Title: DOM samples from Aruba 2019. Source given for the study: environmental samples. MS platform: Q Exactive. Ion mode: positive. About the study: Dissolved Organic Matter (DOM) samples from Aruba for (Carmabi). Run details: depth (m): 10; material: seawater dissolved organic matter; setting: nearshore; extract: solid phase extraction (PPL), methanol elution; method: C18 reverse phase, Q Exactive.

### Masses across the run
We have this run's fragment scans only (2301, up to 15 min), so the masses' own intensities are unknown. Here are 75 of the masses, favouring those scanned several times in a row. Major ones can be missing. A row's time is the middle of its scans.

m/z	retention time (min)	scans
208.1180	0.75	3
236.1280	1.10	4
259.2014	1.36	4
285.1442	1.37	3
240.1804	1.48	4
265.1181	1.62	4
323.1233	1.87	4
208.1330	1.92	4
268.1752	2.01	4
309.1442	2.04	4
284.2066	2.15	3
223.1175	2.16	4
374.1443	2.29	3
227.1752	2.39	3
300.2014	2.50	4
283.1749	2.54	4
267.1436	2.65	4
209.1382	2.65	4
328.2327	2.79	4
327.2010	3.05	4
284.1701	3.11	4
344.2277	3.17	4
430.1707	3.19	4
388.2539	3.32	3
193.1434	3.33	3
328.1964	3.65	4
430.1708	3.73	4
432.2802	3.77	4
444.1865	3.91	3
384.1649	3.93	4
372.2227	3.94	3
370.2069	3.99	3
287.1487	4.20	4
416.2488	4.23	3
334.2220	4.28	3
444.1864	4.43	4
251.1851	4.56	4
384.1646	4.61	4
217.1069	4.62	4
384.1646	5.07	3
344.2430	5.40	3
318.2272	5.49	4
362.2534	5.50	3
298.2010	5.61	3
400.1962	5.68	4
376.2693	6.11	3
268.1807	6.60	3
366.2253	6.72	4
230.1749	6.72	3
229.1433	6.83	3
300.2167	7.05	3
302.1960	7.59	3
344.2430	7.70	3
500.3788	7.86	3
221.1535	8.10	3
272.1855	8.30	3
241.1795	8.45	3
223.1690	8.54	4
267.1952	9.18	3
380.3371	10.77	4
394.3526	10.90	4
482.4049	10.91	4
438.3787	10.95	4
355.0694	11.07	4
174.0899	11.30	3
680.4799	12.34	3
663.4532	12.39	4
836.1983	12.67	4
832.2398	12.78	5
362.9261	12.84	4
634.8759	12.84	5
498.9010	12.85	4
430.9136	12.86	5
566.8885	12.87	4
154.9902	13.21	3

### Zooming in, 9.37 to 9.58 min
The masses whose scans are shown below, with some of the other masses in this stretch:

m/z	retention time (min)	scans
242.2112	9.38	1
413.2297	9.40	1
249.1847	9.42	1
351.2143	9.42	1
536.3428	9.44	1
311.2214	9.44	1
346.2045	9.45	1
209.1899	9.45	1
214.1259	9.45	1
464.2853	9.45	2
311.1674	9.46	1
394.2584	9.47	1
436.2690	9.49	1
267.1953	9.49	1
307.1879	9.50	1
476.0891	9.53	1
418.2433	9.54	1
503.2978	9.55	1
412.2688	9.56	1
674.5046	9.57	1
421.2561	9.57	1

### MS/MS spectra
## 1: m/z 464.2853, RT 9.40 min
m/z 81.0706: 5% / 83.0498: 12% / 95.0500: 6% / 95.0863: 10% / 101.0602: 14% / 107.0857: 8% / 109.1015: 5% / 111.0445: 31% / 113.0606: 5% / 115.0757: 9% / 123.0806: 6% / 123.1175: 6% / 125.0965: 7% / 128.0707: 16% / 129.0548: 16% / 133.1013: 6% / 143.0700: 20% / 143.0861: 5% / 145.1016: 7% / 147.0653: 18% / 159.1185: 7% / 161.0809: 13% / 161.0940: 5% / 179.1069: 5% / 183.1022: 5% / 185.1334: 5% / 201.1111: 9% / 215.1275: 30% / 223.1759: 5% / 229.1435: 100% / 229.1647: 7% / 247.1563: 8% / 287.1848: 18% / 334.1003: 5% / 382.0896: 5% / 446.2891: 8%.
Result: Likely formula C22H38O9 ([M+NH4]+, ion C22H42NO9+).
Peak assignments: 287.1848 C15H27O5+ loss of C7H15NO4; 229.1435 C12H21O4+; 215.1275 C11H19O4+; 185.1334 C14H17+; 183.1022 C10H15O3+; 179.1069 C11H15O2+; 161.0809 C7H13O4+; 147.0653 C6H11O4+; 145.1016 C11H13+; 143.0861 C11H11+; 143.0700 C7H11O3+; 133.1013 C10H13+; 129.0548 C6H9O3+; 125.0965 C8H13O+; 123.1175 C9H15+; 123.0806 C8H11O+; 115.0757 C6H11O2+; 113.0606 C6H9O2+; 111.0445 C6H7O2+; 109.1015 C8H13+; 107.0857 C8H11+; 101.0602 C5H9O2+; 95.0863 C7H11+; 95.0500 C6H7O+; 83.0498 C5H7O+; 81.0706 C6H9+

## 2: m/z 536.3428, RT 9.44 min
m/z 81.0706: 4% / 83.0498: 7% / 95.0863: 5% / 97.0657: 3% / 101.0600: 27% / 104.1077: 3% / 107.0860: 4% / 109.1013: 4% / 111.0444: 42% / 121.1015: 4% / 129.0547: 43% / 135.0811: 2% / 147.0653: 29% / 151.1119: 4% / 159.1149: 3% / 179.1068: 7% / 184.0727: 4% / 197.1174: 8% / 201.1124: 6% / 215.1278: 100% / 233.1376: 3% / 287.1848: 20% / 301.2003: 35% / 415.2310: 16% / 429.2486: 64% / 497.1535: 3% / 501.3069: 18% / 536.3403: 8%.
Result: Likely formula C26H46O10 ([M+NH4]+, ion C26H50NO10+).
Peak assignments: 536.3403 C26H50NO10+ (precursor); 501.3069 C26H45O9+ loss of H2O + NH3; 287.1848 C15H27O5+; 215.1278 C11H19O4+; 201.1124 C10H17O4+; 197.1174 C11H17O3+; 179.1068 C11H15O2+; 151.1119 C10H15O+; 147.0653 C6H11O4+; 129.0547 C6H9O3+; 121.1015 C9H13+; 111.0444 C6H7O2+; 109.1013 C8H13+; 101.0600 C5H9O2+; 95.0863 C7H11+; 83.0498 C5H7O+

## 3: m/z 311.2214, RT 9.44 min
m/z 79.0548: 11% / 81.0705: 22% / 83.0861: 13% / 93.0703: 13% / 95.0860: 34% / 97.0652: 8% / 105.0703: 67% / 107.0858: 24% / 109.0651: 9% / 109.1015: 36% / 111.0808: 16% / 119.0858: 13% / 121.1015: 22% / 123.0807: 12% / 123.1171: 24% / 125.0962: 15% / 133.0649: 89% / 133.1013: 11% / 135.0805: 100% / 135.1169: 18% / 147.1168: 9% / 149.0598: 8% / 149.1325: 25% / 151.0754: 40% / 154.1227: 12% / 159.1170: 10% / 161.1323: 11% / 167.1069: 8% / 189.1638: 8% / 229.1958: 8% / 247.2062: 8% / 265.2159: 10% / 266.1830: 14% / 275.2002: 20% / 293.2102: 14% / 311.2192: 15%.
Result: Composition C18H31O4+; not identified further.
Peak assignments: 311.2192 C18H31O4+ (precursor); 275.2002 C18H27O2+ loss of 2 H2O; 265.2159 C17H29O2+ loss of CH2O2; 247.2062 C17H27O+ loss of CH2O2 + H2O; 229.1958 C17H25+; 189.1638 C14H21+ loss of C4H10O4; 167.1069 C10H15O2+ loss of C8H16O2; 161.1323 C12H17+ loss of C6H14O4; 159.1170 C12H15+; 151.0754 C9H11O2+ loss of C9H20O2; 149.1325 C11H17+ loss of C7H14O4; 149.0598 C9H9O2+; 147.1168 C11H15+ loss of C7H16O4; 135.1169 C10H15+ loss of C8H16O4; 135.0805 C9H11O+ loss of C9H20O3; 133.1013 C10H13+ loss of C8H18O4; 133.0649 C9H9O+; 125.0962 C8H13O+ loss of C10H18O3; 123.1171 C9H15+ loss of C9H16O4; 123.0807 C8H11O+ loss of C10H20O3; 121.1015 C9H13+ loss of C9H18O4; 119.0858 C9H11+ loss of C9H20O4; 111.0808 C7H11O+; 109.1015 C8H13+; 109.0651 C7H9O+; 107.0858 C8H11+; 105.0703 C8H9+; 97.0652 C6H9O+; 95.0860 C7H11+; 93.0703 C7H9+; 83.0861 C6H11+; 81.0705 C6H9+; 79.0548 C6H7+

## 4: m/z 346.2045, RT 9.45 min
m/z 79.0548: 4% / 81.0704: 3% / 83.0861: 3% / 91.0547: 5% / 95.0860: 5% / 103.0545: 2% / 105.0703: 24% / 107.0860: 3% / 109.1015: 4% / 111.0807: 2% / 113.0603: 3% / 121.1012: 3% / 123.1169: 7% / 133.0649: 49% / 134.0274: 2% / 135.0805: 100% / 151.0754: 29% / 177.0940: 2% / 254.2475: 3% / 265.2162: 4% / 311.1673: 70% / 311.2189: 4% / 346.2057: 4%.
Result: Likely formula C17H28O4S ([M+NH4]+, ion C17H32NO4S+).
Peak assignments: 346.2057 C17H32NO4S+ (precursor); 311.1673 C17H27O3S+ loss of H2O + NH3; 265.2162 C17H29O2+ loss of H3NO2S; 151.0754 C9H11O2+; 135.0805 C9H11O+; 133.0649 C9H9O+; 123.1169 C9H15+; 109.1015 C8H13+; 105.0703 C8H9+; 95.0860 C7H11+; 91.0547 C7H7+

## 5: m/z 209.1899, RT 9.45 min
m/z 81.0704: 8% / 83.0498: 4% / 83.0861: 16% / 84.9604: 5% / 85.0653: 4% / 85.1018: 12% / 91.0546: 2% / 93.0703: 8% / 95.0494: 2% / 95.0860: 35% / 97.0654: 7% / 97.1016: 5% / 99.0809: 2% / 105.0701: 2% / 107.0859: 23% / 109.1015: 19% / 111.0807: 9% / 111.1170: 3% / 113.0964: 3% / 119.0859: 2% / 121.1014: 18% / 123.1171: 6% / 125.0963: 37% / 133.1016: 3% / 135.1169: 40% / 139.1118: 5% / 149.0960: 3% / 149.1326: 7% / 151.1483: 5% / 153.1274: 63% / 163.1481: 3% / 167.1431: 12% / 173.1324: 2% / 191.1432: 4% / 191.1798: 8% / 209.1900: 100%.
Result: Composition C14H25O+; not identified further.
Peak assignments: 209.1900 C14H25O+ (precursor); 191.1798 C14H23+ loss of H2O; 167.1431 C11H19O+ loss of C3H6; 163.1481 C12H19+ loss of C2H6O; 153.1274 C10H17O+ loss of C4H8; 151.1483 C11H19+ loss of C3H6O; 149.1326 C11H17+ loss of C3H8O; 139.1118 C9H15O+ loss of C5H10; 135.1169 C10H15+ loss of C4H10O; 125.0963 C8H13O+ loss of C6H12; 123.1171 C9H15+ loss of C5H10O; 121.1014 C9H13+ loss of C5H12O; 113.0964 C7H13O+ loss of C7H12; 111.1170 C8H15+ loss of C6H10O; 111.0807 C7H11O+ loss of C7H14; 109.1015 C8H13+ loss of C6H12O; 107.0859 C8H11+ loss of C6H14O; 97.1016 C7H13+ loss of C7H12O; 97.0654 C6H9O+ loss of C8H16; 95.0860 C7H11+ loss of C7H14O; 93.0703 C7H9+ loss of C7H16O; 85.1018 C6H13+ loss of C8H12O; 85.0653 C5H9O+ loss of C9H16; 83.0861 C6H11+ loss of C8H14O; 83.0498 C5H7O+ loss of C9H18; 81.0704 C6H9+ loss of C8H16O

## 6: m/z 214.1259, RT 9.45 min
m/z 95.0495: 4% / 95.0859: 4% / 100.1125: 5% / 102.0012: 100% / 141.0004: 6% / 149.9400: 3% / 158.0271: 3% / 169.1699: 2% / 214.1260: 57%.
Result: [M+H]+ of C11H19NOS: Octhilinone, CCCCCCCCn1sccc1=O.
Peak assignments: 214.1260 C11H20NOS+ (precursor); 102.0012 C3H4NOS+ loss of C8H16; 100.1125 C6H14N+ loss of C5H6OS; 95.0859 C7H11+ loss of C4H9NOS
Possible structures for C11H19NOS [M+H]+ (probability): 0.92 Octhilinone, CCCCCCCCn1sccc1=O; 0.08 not listed

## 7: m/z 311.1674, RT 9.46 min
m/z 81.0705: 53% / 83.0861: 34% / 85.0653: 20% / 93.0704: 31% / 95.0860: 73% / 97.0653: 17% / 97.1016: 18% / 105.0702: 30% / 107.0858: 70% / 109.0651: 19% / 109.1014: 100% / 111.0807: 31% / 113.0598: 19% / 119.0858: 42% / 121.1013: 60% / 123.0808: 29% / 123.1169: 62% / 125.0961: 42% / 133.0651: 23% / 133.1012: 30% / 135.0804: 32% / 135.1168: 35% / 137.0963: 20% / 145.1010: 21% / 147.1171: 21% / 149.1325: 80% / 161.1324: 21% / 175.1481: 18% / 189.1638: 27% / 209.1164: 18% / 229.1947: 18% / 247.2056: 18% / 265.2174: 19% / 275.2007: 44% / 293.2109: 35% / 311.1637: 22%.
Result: Best ion formula, uncertain: C17H27O3S+.
Peak assignments: 247.2056 C17H27O+ loss of O2S; 229.1947 C17H25+ loss of H2O3S; 189.1638 C14H21+ loss of C3H6O3S; 175.1481 C13H19+ loss of C4H8O3S; 161.1324 C12H17+ loss of C5H10O3S; 149.1325 C11H17+ loss of C6H10O3S; 147.1171 C11H15+ loss of C6H12O3S; 145.1010 C11H13+ loss of C6H14O3S; 137.0963 C9H13O+ loss of C8H14O2S; 135.1168 C10H15+ loss of C7H12O3S; 135.0804 C9H11O+ loss of C8H16O2S; 133.1012 C10H13+ loss of C7H14O3S; 133.0651 C9H9O+ loss of C8H18O2S; 125.0961 C8H13O+ loss of C9H14O2S; 123.1169 C9H15+ loss of C8H12O3S; 123.0808 C8H11O+ loss of C9H16O2S; 121.1013 C9H13+ loss of C8H14O3S; 119.0858 C9H11+ loss of C8H16O3S; 113.0598 C6H9O2+ loss of C11H18OS; 111.0807 C7H11O+; 109.1014 C8H13+; 109.0651 C7H9O+; 107.0858 C8H11+; 105.0702 C8H9+; 97.1016 C7H13+; 97.0653 C6H9O+; 95.0860 C7H11+; 93.0704 C7H9+; 85.0653 C5H9O+; 83.0861 C6H11+; 81.0705 C6H9+

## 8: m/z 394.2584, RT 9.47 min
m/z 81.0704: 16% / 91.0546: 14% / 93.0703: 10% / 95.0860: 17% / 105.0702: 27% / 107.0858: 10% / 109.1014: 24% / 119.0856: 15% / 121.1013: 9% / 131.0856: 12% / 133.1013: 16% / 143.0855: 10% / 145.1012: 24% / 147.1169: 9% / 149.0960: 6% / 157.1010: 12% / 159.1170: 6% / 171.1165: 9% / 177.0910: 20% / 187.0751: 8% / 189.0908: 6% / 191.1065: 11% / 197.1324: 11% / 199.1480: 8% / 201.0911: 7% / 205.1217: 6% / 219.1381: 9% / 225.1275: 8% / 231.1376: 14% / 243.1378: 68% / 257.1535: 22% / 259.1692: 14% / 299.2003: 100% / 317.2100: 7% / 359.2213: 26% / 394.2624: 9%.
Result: Likely formula C22H32O5 ([M+NH4]+, ion C22H36NO5+).
Peak assignments: 394.2624 C22H36NO5+ (precursor); 359.2213 C22H31O4+ loss of H2O + NH3; 299.2003 C20H27O2+; 259.1692 C17H23O2+ loss of C5H13NO3; 231.1376 C15H19O2+ loss of C7H17NO3; 219.1381 C14H19O2+ loss of C8H17NO3; 205.1217 C13H17O2+ loss of C9H19NO3; 201.0911 C13H13O2+; 199.1480 C15H19+ loss of C7H17NO5; 197.1324 C15H17+; 191.1065 C12H15O2+; 189.0908 C12H13O2+; 187.0751 C12H11O2+; 177.0910 C11H13O2+; 171.1165 C13H15+; 159.1170 C12H15+; 157.1010 C12H13+; 149.0960 C10H13O+; 147.1169 C11H15+; 145.1012 C11H13+; 143.0855 C11H11+; 133.1013 C10H13+; 131.0856 C10H11+; 121.1013 C9H13+; 119.0856 C9H11+; 109.1014 C8H13+; 107.0858 C8H11+; 105.0702 C8H9+; 95.0860 C7H11+; 93.0703 C7H9+; 91.0546 C7H7+; 81.0704 C6H9+

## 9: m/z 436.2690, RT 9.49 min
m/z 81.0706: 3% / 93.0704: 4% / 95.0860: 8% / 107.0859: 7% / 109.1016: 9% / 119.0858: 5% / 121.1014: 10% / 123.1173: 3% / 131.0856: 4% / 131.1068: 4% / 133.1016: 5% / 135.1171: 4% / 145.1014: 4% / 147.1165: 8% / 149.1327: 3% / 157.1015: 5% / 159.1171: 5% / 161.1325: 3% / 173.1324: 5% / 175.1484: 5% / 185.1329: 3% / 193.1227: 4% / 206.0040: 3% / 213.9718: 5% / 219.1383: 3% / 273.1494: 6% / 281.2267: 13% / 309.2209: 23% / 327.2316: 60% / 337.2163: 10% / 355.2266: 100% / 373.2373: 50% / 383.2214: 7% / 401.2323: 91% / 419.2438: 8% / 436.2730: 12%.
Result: Tentatively CC(C)C1=CC23CCC4C(C)(C(=O)O)CCCC4(C)C2CC1C(C(=O)O)C3C(=O)O or a related isomer (C24H34O6, [M+NH4]+).
Peak assignments: 436.2730 C24H38NO6+ (precursor); 419.2438 C24H35O6+ loss of NH3; 401.2323 C24H33O5+ loss of H2O + NH3; 383.2214 C24H31O4+ loss of 2 H2O + NH3; 373.2373 C23H33O4+ loss of CH5NO2; 355.2266 C23H31O3+; 337.2163 C23H29O2+; 327.2316 C22H31O2+ loss of C2H7NO4; 309.2209 C22H29O+; 281.2267 C21H29+ loss of C3H9NO6; 273.1494 C17H21O3+ loss of C7H17NO3; 193.1227 C12H17O2+; 175.1484 C13H19+; 173.1324 C13H17+; 159.1171 C12H15+; 157.1015 C12H13+; 147.1165 C11H15+; 145.1014 C11H13+; 135.1171 C10H15+; 133.1016 C10H13+; 121.1014 C9H13+; 119.0858 C9H11+; 109.1016 C8H13+; 107.0859 C8H11+; 95.0860 C7H11+
Possible structures for C24H34O6 [M+NH4]+ (probability): 0.36 CC(C)C1=CC23CCC4C(C)(C(=O)O)CCCC4(C)C2CC1C(C(=O)O)C3C(=O)O; 0.06 CC(C)C1=CC23CCC4C(C)(C(=O)O)CCCC4(C)C2CC1C(OC=O)C3C(=O)O; 0.04 CC(C)C12C=C3C(CC4C(C)(C(=O)O)CCCC4(C)C3CC1)C(C(=O)O)C2C(=O)O; 0.54 not listed

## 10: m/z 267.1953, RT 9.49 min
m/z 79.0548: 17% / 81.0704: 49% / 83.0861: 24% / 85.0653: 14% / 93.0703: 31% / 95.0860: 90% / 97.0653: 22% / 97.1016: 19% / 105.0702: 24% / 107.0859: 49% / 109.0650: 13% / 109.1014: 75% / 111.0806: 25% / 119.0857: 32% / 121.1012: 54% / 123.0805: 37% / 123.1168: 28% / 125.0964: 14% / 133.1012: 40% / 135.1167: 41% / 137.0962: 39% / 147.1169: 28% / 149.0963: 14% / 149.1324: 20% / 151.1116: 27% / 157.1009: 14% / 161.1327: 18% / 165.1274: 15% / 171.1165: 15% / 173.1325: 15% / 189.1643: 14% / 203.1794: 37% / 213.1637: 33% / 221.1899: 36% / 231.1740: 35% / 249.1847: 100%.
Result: Composition C16H27O3+; not identified further.
Peak assignments: 249.1847 C16H25O2+ loss of H2O; 231.1740 C16H23O+ loss of 2 H2O; 221.1899 C15H25O+ loss of CH2O2; 213.1637 C16H21+ loss of 3 H2O; 203.1794 C15H23+ loss of CH2O2 + H2O; 189.1643 C14H21+ loss of C2H6O3; 173.1325 C13H17+; 171.1165 C13H15+; 165.1274 C11H17O+ loss of C5H10O2; 161.1327 C12H17+ loss of C4H10O3; 151.1116 C10H15O+ loss of C6H12O2; 149.1324 C11H17+ loss of C5H10O3; 149.0963 C10H13O+ loss of C6H14O2; 147.1169 C11H15+ loss of C5H12O3; 137.0962 C9H13O+ loss of C7H14O2; 135.1167 C10H15+ loss of C6H12O3; 133.1012 C10H13+ loss of C6H14O3; 125.0964 C8H13O+ loss of C8H14O2; 123.1168 C9H15+ loss of C7H12O3; 123.0805 C8H11O+ loss of C8H16O2; 121.1012 C9H13+ loss of C7H14O3; 119.0857 C9H11+ loss of C7H16O3; 111.0806 C7H11O+ loss of C9H16O2; 109.1014 C8H13+ loss of C8H14O3; 109.0650 C7H9O+ loss of C9H18O2; 107.0859 C8H11+ loss of C8H16O3; 105.0702 C8H9+ loss of C8H18O3; 97.1016 C7H13+ loss of C9H14O3; 97.0653 C6H9O+ loss of C10H18O2; 95.0860 C7H11+ loss of C9H16O3; 93.0703 C7H9+ loss of C9H18O3; 85.0653 C5H9O+ loss of C11H18O2; 83.0861 C6H11+ loss of C10H16O3; 81.0704 C6H9+ loss of C10H18O3; 79.0548 C6H7+ loss of C10H20O3

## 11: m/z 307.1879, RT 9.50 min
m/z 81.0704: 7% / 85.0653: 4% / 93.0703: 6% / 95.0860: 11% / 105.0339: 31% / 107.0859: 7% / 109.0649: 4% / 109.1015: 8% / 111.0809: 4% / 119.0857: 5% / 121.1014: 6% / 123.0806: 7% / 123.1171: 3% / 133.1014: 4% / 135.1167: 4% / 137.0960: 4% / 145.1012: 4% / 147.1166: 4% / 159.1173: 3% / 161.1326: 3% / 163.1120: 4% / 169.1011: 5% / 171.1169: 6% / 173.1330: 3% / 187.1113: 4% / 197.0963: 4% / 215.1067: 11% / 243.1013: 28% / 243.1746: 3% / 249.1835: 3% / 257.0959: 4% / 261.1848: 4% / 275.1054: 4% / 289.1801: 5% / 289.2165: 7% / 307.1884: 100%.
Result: Best ion formula, uncertain: C16H28NaO4+. Another ion of the same compound would help confirm this.
Peak assignments: 307.1884 C16H28NaO4+ (precursor); 249.1835 C14H26NaO2+ loss of C2H2O2; 187.1113 C13H15O+; 173.1330 C13H17+; 171.1169 C13H15+; 169.1011 C13H13+; 163.1120 C11H15O+; 161.1326 C12H17+; 159.1173 C12H15+; 147.1166 C11H15+; 145.1012 C11H13+; 137.0960 C9H13O+ loss of C7H15NaO3; 135.1167 C10H15+ loss of C6H13NaO4; 133.1014 C10H13+; 123.1171 C9H15+ loss of C7H13NaO4; 123.0806 C8H11O+ loss of C8H17NaO3; 121.1014 C9H13+ loss of C7H15NaO4; 119.0857 C9H11+; 111.0809 C7H11O+ loss of C9H17NaO3; 109.1015 C8H13+ loss of C8H15NaO4; 109.0649 C7H9O+ loss of C9H19NaO3; 107.0859 C8H11+; 105.0339 C7H5O+; 95.0860 C7H11+; 93.0703 C7H9+; 85.0653 C5H9O+; 81.0704 C6H9+

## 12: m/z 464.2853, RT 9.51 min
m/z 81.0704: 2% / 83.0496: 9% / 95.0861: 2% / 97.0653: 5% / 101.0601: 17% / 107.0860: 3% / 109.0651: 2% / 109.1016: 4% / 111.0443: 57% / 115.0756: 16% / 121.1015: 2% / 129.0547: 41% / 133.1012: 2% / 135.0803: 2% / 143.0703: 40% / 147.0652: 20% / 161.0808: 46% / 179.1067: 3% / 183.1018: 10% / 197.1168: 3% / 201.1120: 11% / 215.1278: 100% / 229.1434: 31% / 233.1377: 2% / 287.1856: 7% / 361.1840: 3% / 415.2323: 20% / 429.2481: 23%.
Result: Likely formula C22H38O9 ([M+NH4]+, ion C22H42NO9+).
Peak assignments: 429.2481 C22H37O8+ loss of H2O + NH3; 415.2323 C21H35O8+; 287.1856 C15H27O5+ loss of C7H15NO4; 229.1434 C12H21O4+; 215.1278 C11H19O4+; 201.1120 C10H17O4+; 183.1018 C10H15O3+; 161.0808 C7H13O4+; 147.0652 C6H11O4+; 143.0703 C7H11O3+; 129.0547 C6H9O3+; 115.0756 C6H11O2+; 111.0443 C6H7O2+; 109.1016 C8H13+; 101.0601 C5H9O2+; 97.0653 C6H9O+; 83.0496 C5H7O+

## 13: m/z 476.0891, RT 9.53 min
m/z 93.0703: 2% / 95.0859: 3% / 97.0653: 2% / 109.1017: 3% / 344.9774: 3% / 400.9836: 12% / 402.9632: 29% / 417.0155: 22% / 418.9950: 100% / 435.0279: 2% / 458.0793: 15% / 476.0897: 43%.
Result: Neutral losses: H2O to 458.0793, C3H9N to 417.0155. No formula scored well. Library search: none.

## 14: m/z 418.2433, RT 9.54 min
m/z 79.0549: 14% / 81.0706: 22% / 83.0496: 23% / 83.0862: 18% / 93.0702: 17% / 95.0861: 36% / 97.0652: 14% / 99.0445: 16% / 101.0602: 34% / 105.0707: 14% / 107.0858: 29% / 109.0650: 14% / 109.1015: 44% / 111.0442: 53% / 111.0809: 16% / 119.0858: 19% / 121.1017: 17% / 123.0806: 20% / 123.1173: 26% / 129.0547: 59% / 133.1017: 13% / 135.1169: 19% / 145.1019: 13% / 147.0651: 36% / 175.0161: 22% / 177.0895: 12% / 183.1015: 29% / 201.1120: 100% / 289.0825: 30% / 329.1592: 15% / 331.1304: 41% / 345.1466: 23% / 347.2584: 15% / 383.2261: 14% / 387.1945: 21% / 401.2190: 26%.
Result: Best ion formula, uncertain: C20H36NO8+.
Peak assignments: 329.1592 C16H25O7+ loss of C4H11NO; 201.1120 C10H17O4+; 183.1015 C10H15O3+; 147.0651 C6H11O4+; 145.1019 C11H13+; 135.1169 C10H15+; 133.1017 C10H13+; 129.0547 C6H9O3+; 123.1173 C9H15+; 123.0806 C8H11O+; 121.1017 C9H13+; 119.0858 C9H11+; 111.0809 C7H11O+; 111.0442 C6H7O2+; 109.1015 C8H13+; 109.0650 C7H9O+; 107.0858 C8H11+; 105.0707 C8H9+; 101.0602 C5H9O2+; 99.0445 C5H7O2+; 97.0652 C6H9O+; 95.0861 C7H11+; 93.0702 C7H9+; 83.0862 C6H11+; 83.0496 C5H7O+; 81.0706 C6H9+; 79.0549 C6H7+

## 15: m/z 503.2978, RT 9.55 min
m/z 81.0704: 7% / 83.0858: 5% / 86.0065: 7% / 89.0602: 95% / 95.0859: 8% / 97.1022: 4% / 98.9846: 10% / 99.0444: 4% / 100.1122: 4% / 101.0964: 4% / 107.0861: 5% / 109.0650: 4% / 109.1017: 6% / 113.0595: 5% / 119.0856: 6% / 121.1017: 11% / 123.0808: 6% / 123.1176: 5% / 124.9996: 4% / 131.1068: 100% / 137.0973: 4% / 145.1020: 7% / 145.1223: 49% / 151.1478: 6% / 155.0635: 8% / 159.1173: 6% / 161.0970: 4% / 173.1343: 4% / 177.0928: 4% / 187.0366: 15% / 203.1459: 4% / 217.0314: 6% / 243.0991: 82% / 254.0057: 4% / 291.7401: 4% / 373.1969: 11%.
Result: Likely formula C22H47O10P ([M+H]+, ion C22H48O10P+).
Peak assignments: 243.0991 C8H20O6P+; 187.0366 C4H12O6P+; 159.1173 C12H15+; 151.1478 C11H19+; 145.1223 C8H17O2+; 145.1020 C11H13+; 131.1068 C7H15O2+; 124.9996 C2H6O4P+; 123.1176 C9H15+; 123.0808 C8H11O+; 121.1017 C9H13+; 119.0856 C9H11+; 113.0595 C6H9O2+; 109.1017 C8H13+; 107.0861 C8H11+; 99.0444 C5H7O2+; 98.9846 H4O4P+; 95.0859 C7H11+; 89.0602 C4H9O2+; 83.0858 C6H11+; 81.0704 C6H9+
Possible structures for C22H47O10P [M+H]+ (probability): 0.22 CCCCOCCOCCOP(=O)(OCCOCCOCCC)OCCOCCOCCC (in silico); 0.78 not listed

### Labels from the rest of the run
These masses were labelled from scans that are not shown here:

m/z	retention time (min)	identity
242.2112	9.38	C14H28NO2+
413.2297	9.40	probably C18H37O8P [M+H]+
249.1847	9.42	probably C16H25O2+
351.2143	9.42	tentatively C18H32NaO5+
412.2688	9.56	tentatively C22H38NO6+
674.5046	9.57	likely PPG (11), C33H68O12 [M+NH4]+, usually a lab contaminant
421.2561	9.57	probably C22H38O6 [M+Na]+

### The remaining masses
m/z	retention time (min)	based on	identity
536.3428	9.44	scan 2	probably C26H46O10 [M+NH4]+
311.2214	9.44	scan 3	C18H31O4+
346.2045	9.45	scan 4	probably C17H28O4S [M+NH4]+
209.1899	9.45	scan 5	C14H25O+
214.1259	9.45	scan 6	Octhilinone, C11H19NOS [M+H]+, usually a lab contaminant
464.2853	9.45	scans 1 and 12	probably C22H38O9 [M+NH4]+
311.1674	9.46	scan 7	tentatively C17H27O3S+
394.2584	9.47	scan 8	probably C22H32O5 [M+NH4]+
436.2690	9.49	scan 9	tentatively CC(C)C1=CC23CCC4C(C)(C(=O)O)CCCC4(C)C2CC1C(C(=O)O)C3C(=O)O or an isomer, C24H34O6 [M+NH4]+
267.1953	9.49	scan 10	C16H27O3+
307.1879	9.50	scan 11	tentatively C16H28NaO4+
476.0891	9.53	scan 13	unassigned
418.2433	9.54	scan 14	tentatively C20H36NO8+
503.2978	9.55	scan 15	probably C22H47O10P [M+H]+